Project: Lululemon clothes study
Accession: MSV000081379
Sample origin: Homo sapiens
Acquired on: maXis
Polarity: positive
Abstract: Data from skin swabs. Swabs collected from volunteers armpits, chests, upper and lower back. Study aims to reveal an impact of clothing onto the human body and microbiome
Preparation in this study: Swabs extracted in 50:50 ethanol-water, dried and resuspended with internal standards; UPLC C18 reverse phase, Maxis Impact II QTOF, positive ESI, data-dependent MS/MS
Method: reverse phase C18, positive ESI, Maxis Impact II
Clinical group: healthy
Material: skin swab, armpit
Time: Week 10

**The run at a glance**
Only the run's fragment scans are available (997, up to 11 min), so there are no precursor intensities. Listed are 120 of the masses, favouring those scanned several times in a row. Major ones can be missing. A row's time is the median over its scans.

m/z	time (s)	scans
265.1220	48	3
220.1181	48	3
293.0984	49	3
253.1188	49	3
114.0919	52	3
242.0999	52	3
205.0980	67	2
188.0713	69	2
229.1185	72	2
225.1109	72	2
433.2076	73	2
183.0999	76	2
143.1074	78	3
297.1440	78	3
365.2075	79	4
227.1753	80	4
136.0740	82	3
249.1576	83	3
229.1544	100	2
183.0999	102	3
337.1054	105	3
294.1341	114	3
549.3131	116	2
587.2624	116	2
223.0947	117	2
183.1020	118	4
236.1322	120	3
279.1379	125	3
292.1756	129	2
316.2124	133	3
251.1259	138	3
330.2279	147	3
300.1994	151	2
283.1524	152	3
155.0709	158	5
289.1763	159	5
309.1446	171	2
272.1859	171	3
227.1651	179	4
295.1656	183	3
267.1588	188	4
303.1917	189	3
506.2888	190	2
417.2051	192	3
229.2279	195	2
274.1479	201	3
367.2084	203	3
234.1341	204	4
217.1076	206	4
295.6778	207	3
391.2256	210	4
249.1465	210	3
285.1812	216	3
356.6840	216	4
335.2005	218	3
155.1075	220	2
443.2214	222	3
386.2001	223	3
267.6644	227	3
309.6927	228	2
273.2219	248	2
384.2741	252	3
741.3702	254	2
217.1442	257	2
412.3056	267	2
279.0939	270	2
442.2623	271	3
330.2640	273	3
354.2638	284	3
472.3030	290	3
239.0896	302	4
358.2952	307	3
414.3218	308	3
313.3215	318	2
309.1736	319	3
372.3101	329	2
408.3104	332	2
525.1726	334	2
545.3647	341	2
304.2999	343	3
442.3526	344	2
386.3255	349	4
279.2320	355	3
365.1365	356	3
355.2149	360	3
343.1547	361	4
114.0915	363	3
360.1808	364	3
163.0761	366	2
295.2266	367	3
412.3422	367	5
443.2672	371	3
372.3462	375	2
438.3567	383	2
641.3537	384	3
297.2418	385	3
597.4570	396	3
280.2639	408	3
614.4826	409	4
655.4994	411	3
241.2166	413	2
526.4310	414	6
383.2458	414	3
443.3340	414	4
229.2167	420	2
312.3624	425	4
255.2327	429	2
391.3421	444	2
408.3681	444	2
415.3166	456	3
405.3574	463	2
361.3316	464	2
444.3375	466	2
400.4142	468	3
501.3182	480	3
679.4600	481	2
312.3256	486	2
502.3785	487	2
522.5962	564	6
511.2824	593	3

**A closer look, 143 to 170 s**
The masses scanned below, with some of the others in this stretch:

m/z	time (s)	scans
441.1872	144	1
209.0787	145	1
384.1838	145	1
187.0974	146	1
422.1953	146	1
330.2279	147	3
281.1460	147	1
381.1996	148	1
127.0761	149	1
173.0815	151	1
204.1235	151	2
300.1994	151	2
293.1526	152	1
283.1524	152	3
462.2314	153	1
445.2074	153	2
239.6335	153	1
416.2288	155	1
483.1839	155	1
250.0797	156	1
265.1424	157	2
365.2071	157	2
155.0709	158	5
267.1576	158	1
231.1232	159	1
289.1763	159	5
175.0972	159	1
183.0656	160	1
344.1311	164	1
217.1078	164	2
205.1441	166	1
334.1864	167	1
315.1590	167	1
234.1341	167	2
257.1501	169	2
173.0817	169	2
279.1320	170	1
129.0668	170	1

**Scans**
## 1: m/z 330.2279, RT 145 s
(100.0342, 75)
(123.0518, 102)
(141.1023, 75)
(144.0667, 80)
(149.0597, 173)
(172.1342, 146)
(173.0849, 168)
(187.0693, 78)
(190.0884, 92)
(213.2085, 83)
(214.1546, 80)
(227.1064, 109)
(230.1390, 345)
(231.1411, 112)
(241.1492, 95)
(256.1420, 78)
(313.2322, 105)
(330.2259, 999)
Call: Best ion formula, uncertain: C17H32NO5+. This scan alone may not settle the call.

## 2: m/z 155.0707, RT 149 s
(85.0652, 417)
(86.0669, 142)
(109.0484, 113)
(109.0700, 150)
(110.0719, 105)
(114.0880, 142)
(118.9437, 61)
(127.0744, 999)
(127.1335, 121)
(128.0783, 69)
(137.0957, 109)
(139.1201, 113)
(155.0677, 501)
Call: Ranked ion formulas (unconfirmed): C8H11O3+, score 0.55. The first would be C8H10O3 as [M+H]+. If C8H11O3+: fragment formulas: 127.0744 C7H11O2+, 85.0652 C5H9O+.

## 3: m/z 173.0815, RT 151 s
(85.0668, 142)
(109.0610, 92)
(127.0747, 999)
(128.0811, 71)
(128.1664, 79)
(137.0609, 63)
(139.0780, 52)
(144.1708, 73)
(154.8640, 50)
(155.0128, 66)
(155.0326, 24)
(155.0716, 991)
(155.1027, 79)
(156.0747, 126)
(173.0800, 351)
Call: Likely formula C8H12O4 ([M+H]+, ion C8H13O4+). This scan alone may not settle the call.
Peaks: 173.0800: C8H13O4+ (precursor); 155.0716: C8H11O3+ (loss of H2O); 137.0609: C8H9O2+ (loss of 2 H2O); 127.0747: C7H11O2+ (loss of CH2O2)

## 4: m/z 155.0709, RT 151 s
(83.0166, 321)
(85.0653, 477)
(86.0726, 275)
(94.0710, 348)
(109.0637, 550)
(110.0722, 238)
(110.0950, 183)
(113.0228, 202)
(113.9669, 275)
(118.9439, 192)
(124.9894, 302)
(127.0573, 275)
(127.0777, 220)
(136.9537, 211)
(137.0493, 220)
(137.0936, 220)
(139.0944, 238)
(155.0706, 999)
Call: The ion is C8H11O3+. This scan alone may not settle the call.

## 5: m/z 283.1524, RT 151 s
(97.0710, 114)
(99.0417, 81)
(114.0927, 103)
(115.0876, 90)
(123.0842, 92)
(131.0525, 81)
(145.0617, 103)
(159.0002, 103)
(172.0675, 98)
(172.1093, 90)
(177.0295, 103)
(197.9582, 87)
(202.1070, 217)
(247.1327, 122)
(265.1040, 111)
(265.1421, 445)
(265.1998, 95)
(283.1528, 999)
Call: Best ion formula, uncertain: C15H23O5+. This scan alone may not settle the call.

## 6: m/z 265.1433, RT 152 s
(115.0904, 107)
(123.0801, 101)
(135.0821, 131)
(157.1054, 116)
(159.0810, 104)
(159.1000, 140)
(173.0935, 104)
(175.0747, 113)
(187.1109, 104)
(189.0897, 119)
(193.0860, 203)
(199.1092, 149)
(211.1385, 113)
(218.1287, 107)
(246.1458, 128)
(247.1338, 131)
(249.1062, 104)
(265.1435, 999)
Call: The ion is C15H21O4+.

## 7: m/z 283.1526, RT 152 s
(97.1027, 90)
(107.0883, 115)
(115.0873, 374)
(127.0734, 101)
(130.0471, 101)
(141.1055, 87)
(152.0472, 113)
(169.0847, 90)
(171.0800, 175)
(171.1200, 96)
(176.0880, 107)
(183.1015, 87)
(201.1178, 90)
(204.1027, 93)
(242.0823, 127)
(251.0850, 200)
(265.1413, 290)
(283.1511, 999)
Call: Best ion formula, uncertain: C15H23O5+. This scan alone may not settle the call.

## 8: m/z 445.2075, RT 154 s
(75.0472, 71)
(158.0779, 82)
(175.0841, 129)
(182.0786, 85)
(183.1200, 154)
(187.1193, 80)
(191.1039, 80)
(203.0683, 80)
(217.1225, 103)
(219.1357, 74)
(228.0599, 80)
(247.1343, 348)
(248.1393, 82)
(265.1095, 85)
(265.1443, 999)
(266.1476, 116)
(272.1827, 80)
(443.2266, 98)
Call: [M+H]+ of C21H32O10; a weak lead is dihydrophaseic acid 4-O-glucoside, CC(C=CC1(O)C2(C)COC1(C)CC(OC1OC(CO)C(O)C(O)C1O)C2)=CC(=O)O or something close to it.
Peaks: 265.1443: C15H21O4+; 265.1095: C14H17O5+; 247.1343: C15H19O3+; 219.1357: C14H19O2+; 217.1225: C14H17O2+; 203.0683: C12H11O3+

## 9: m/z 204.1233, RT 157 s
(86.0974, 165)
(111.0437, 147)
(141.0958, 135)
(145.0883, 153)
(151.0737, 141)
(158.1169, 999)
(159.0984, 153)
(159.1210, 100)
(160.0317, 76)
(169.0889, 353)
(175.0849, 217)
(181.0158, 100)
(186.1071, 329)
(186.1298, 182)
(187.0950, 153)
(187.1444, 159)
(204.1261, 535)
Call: Losses from the precursor: CH2O2 to 158.1169. Fragments with one fitting formula: 86.0974 C5H12N+. Commonly read as 86.0974 (leucine or isoleucine immonium), though other structures fit.

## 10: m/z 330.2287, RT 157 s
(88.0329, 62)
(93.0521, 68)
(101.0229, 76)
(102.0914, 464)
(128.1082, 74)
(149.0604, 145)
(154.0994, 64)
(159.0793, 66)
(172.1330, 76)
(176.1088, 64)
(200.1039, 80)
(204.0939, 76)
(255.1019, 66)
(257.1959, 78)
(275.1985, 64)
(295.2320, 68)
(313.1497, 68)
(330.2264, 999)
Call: Best ion formula, uncertain: C17H32NO5+. This scan alone may not settle the call.

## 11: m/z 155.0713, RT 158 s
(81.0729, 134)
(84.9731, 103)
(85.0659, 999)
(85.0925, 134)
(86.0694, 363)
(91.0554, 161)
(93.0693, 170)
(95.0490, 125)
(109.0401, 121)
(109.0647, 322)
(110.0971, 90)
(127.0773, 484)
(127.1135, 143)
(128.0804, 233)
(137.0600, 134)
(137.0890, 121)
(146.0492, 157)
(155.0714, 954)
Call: The ion is C8H11O3+. This scan alone may not settle the call.
Peaks: 155.0714: C8H11O3+ (precursor); 137.0600: C8H9O2+ (loss of H2O); 127.0773: C7H11O2+ (loss of CO); 109.0647: C7H9O+ (loss of CH2O2); 95.0490: C6H7O+ (loss of C2H4O2); 93.0693: C7H9+ (loss of CH2O3); 91.0554: C7H7+ (loss of CH2O2 + H2O); 85.0659: C5H9O+ (loss of C3H2O2)

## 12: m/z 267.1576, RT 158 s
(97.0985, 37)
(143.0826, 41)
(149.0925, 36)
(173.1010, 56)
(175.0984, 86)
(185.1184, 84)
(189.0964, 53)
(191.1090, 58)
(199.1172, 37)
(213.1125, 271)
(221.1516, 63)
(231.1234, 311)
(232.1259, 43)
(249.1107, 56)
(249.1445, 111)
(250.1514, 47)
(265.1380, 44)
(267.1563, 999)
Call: Best ion formula, uncertain: C15H23O4+. This scan alone may not settle the call.

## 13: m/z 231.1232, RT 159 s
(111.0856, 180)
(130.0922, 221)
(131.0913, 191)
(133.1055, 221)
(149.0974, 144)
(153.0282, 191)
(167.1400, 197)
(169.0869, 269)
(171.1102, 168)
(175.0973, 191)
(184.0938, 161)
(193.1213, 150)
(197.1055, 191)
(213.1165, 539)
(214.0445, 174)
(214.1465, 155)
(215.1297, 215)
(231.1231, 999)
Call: Best ion formula, uncertain: C11H19O5+. This scan alone may not settle the call.

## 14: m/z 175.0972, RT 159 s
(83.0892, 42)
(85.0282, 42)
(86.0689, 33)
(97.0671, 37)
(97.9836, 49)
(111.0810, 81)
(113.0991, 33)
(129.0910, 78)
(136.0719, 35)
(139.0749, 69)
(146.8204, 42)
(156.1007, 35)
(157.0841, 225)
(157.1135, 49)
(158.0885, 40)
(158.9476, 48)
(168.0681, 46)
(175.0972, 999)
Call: Likely formula C8H14O4 ([M+H]+, ion C8H15O4+).
Peaks: 175.0972: C8H15O4+ (precursor); 157.0841: C8H13O3+ (loss of H2O); 139.0749: C8H11O2+ (loss of 2 H2O); 129.0910: C7H13O2+ (loss of CH2O2); 111.0810: C7H11O+ (loss of CH2O2 + H2O); 85.0282: C4H5O2+ (loss of C4H10O2)

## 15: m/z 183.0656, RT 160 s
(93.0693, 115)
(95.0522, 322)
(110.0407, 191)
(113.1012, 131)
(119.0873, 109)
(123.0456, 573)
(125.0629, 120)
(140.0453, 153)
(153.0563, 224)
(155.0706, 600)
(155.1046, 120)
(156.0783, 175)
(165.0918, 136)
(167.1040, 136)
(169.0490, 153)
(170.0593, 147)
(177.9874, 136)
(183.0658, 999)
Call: Tentatively Syringaldehyde, COc1cc(C=O)cc(OC)c1O (C9H10O4, [M+H]+). Class: Phenols. This scan alone may not settle the call.
Peaks: 183.0658: C9H11O4+ (precursor); 169.0490: C8H9O4+ (loss of CH2); 155.0706: C8H11O3+ (loss of CO); 153.0563: C8H9O3+ (loss of CH2O); 123.0456: C7H7O2+ (loss of C2H4O2); 93.0693: C7H9+ (loss of C2H2O4)
Structure candidates for C9H10O4 [M+H]+, most likely first: Syringaldehyde, COc1cc(C=O)cc(OC)c1O 66%; something else 34%

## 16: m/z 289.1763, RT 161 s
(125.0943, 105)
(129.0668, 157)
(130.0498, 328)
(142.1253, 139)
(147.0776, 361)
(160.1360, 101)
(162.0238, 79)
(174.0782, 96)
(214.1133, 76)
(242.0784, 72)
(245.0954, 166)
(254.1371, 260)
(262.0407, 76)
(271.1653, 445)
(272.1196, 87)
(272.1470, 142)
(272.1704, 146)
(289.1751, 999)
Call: Best ion formula, uncertain: C13H25N2O5+. Class: Carboxylic acids and derivatives.
Peaks: 289.1751: C13H25N2O5+ (precursor); 272.1470: C13H22NO5+ (loss of NH3); 271.1653: C13H23N2O4+ (loss of H2O); 254.1371: C13H20NO4+ (loss of H2O + NH3); 147.0776: C5H11N2O3+; 130.0498: C5H8NO3+; 129.0668: C5H9N2O2+; 125.0943: C8H13O+
Structure candidates for C13H24N2O5 [M+H]+, most likely first: CCCCC(C)(O)CC(=O)NC(CCC(N)=O)C(=O)O 12%; 5-amino-2-(3-hydroxyoctanoylamino)-5-oxopentanoic acid, CCCCCC(O)CC(=O)NC(CCC(N)=O)C(=O)O (in silico) 10%; something else 78%

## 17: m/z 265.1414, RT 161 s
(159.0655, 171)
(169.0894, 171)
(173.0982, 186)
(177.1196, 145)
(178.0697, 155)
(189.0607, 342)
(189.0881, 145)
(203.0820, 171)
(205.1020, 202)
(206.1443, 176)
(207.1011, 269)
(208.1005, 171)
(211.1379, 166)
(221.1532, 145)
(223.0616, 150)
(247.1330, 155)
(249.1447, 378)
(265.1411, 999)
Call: The ion is C15H21O4+. This scan alone may not settle the call. Some main peaks are unassigned, so the spectrum may be mixed.

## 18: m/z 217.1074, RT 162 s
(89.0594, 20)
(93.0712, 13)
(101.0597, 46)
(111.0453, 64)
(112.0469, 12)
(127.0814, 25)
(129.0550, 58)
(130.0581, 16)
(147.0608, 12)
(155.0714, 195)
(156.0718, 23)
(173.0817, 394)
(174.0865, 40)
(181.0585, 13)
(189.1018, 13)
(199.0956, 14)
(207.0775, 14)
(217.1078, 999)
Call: The ion is C10H17O5+. This scan alone may not settle the call.
Peaks: 217.1078: C10H17O5+ (precursor); 173.0817: C8H13O4+ (loss of C2H4O); 155.0714: C8H11O3+ (loss of C2H6O2); 129.0550: C6H9O3+ (loss of C4H8O2); 111.0453: C6H7O2+; 101.0597: C5H9O2+; 89.0594: C4H9O2+

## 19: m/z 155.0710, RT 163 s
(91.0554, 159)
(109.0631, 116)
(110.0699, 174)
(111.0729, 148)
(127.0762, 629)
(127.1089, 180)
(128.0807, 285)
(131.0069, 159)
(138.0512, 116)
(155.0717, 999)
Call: The ion is C8H11O3+. This scan alone may not settle the call.

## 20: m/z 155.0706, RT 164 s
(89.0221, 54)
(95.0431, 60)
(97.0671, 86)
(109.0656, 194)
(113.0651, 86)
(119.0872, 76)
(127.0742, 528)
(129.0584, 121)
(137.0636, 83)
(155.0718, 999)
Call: Likely formula C8H10O3 ([M+H]+, ion C8H11O3+).
Peaks: 155.0718: C8H11O3+ (precursor); 127.0742: C7H11O2+ (loss of CO); 109.0656: C7H9O+ (loss of CH2O2); 89.0221: C3H5O3+ (loss of C5H6)
Structure candidates for C8H10O3 [M+H]+, most likely first: 1-(2-methylprop-2-enoyl)cyclopropane-1-carboxylic acid, C=C(C)C(=O)C1(C(=O)O)CC1 13%; Nemanifuranone A, CC=CC1=C(C)C(=O)C(O)O1 4%; 2-oxo-3-prop-1-en-2-yloxolane-3-carbaldehyde, C=C(C)C1(C=O)CCOC1=O 4%; something else 79%

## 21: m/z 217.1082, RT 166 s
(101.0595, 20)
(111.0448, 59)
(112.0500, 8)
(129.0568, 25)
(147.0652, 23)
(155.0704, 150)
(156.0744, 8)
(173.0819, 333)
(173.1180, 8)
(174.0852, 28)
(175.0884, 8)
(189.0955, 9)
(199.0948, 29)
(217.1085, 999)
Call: Tentatively Lactone G (AA-DEG), O=C1CCCCC(=O)OCCOCCO1 (C10H16O5, [M+H]+). This scan alone may not settle the call.
Peaks: 217.1085: C10H17O5+ (precursor); 199.0948: C10H15O4+ (loss of H2O); 173.0819: C8H13O4+ (loss of C2H4O); 155.0704: C8H11O3+ (loss of C2H6O2); 147.0652: C6H11O4+ (loss of C4H6O); 111.0448: C6H7O2+; 101.0595: C5H9O2+
Structure candidates for C10H16O5 [M+H]+, most likely first: Lactone G (AA-DEG), O=C1CCCCC(=O)OCCOCCO1 57%; something else 43%

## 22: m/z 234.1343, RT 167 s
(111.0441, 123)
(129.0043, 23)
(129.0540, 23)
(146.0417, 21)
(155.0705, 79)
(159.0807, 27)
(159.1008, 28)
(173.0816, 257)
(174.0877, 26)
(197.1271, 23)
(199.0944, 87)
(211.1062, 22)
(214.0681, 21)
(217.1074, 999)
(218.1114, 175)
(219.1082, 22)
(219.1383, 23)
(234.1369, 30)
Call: Appears at about the same time as scan 21, and together they fit one molecule, C10H16O5, as [M+H]+ there and [M+NH4]+ here. So this ion is probably C10H20NO5+.
Peaks: 217.1074: C10H17O5+ (loss of NH3); 199.0944: C10H15O4+ (loss of H2O + NH3); 173.0816: C8H13O4+ (loss of C2H7NO); 155.0705: C8H11O3+; 111.0441: C6H7O2+

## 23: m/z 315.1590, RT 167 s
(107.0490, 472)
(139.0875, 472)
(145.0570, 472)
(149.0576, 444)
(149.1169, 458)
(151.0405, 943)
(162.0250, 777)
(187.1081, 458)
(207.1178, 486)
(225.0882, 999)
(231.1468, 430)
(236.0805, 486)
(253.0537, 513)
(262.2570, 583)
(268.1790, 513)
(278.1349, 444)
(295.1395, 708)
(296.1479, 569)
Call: The ion is C19H23O4+. This scan alone may not settle the call. Some main peaks are unassigned, so the spectrum may be mixed.

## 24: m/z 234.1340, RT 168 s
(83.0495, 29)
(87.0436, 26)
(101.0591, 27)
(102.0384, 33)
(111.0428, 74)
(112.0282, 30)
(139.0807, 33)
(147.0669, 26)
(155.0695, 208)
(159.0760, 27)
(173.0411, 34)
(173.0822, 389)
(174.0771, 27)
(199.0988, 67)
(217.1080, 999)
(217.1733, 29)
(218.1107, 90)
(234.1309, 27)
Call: Appears at about the same time as scan 21, and the two masses fit one molecule, C10H16O5, as [M+H]+ there and [M+NH4]+ here. So this ion is probably C10H20NO5+.
Peaks: 217.1080: C10H17O5+ (loss of NH3); 199.0988: C10H15O4+ (loss of H2O + NH3); 173.0822: C8H13O4+ (loss of C2H7NO); 155.0695: C8H11O3+; 111.0428: C6H7O2+

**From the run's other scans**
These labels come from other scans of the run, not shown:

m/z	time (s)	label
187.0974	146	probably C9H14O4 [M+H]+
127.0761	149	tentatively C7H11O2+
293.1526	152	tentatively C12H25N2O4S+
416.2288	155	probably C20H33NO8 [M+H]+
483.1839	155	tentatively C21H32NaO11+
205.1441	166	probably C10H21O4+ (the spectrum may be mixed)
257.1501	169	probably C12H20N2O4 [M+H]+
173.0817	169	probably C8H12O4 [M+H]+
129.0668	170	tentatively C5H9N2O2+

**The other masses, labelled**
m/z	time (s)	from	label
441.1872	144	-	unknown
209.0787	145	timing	probably [M+Na]+ of the molecule that gives 187.0974 (C9H14O4)
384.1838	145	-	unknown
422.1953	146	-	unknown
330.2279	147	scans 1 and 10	tentatively C17H32NO5+
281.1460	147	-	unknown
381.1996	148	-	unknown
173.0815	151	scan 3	probably C8H12O4 [M+H]+
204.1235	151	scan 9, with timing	probably [M+NH4]+ of the molecule that gives 187.0974 (C9H14O4)
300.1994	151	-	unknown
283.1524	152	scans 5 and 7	tentatively C15H23O5+
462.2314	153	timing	probably [M+NH4]+ of the molecule that gives 445.2074 (tentatively dihydrophaseic acid 4-O-glucoside or an isomer)
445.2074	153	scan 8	tentatively dihydrophaseic acid 4-O-glucoside or an isomer, C21H32O10 [M+H]+
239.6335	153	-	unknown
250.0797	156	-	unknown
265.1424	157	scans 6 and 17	probably C15H21O4+
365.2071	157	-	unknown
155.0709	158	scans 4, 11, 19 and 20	probably C8H10O3 [M+H]+
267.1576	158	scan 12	tentatively C15H23O4+
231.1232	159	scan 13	tentatively C11H19O5+
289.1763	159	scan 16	tentatively C13H25N2O5+
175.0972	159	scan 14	probably C8H14O4 [M+H]+
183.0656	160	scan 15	tentatively Syringaldehyde, C9H10O4 [M+H]+
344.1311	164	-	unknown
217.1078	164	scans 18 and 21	tentatively Lactone G (AA-DEG), C10H16O5 [M+H]+, usually a lab contaminant
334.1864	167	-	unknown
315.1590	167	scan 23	probably C19H23O4+ (the spectrum may be mixed)
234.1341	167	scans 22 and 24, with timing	probably [M+NH4]+ of the molecule that gives 217.1078 (tentatively Lactone G (AA-DEG)), usually a lab contaminant
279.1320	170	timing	probably [M+Na]+ of the molecule that gives 257.1501 (C12H20N2O4)

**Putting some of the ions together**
- At 146 s, 3 masses probably come from one molecule, C9H14O4: 187.0974 [M+H]+, 209.0787 [M+Na]+ and 204.1235 [M+NH4]+.
- At 153 s, 2 masses probably come from one molecule, tentatively dihydrophaseic acid 4-O-glucoside or an isomer (C21H32O10): 445.2074 [M+H]+ and 462.2314 [M+NH4]+.
- At 164 s, 2 masses probably come from one molecule, tentatively Lactone G (AA-DEG) (C10H16O5), usually a lab contaminant: 217.1078 [M+H]+ and 234.1341 [M+NH4]+.
- At 169 s, 2 masses probably come from one molecule, C12H20N2O4: 257.1501 [M+H]+ and 279.1320 [M+Na]+.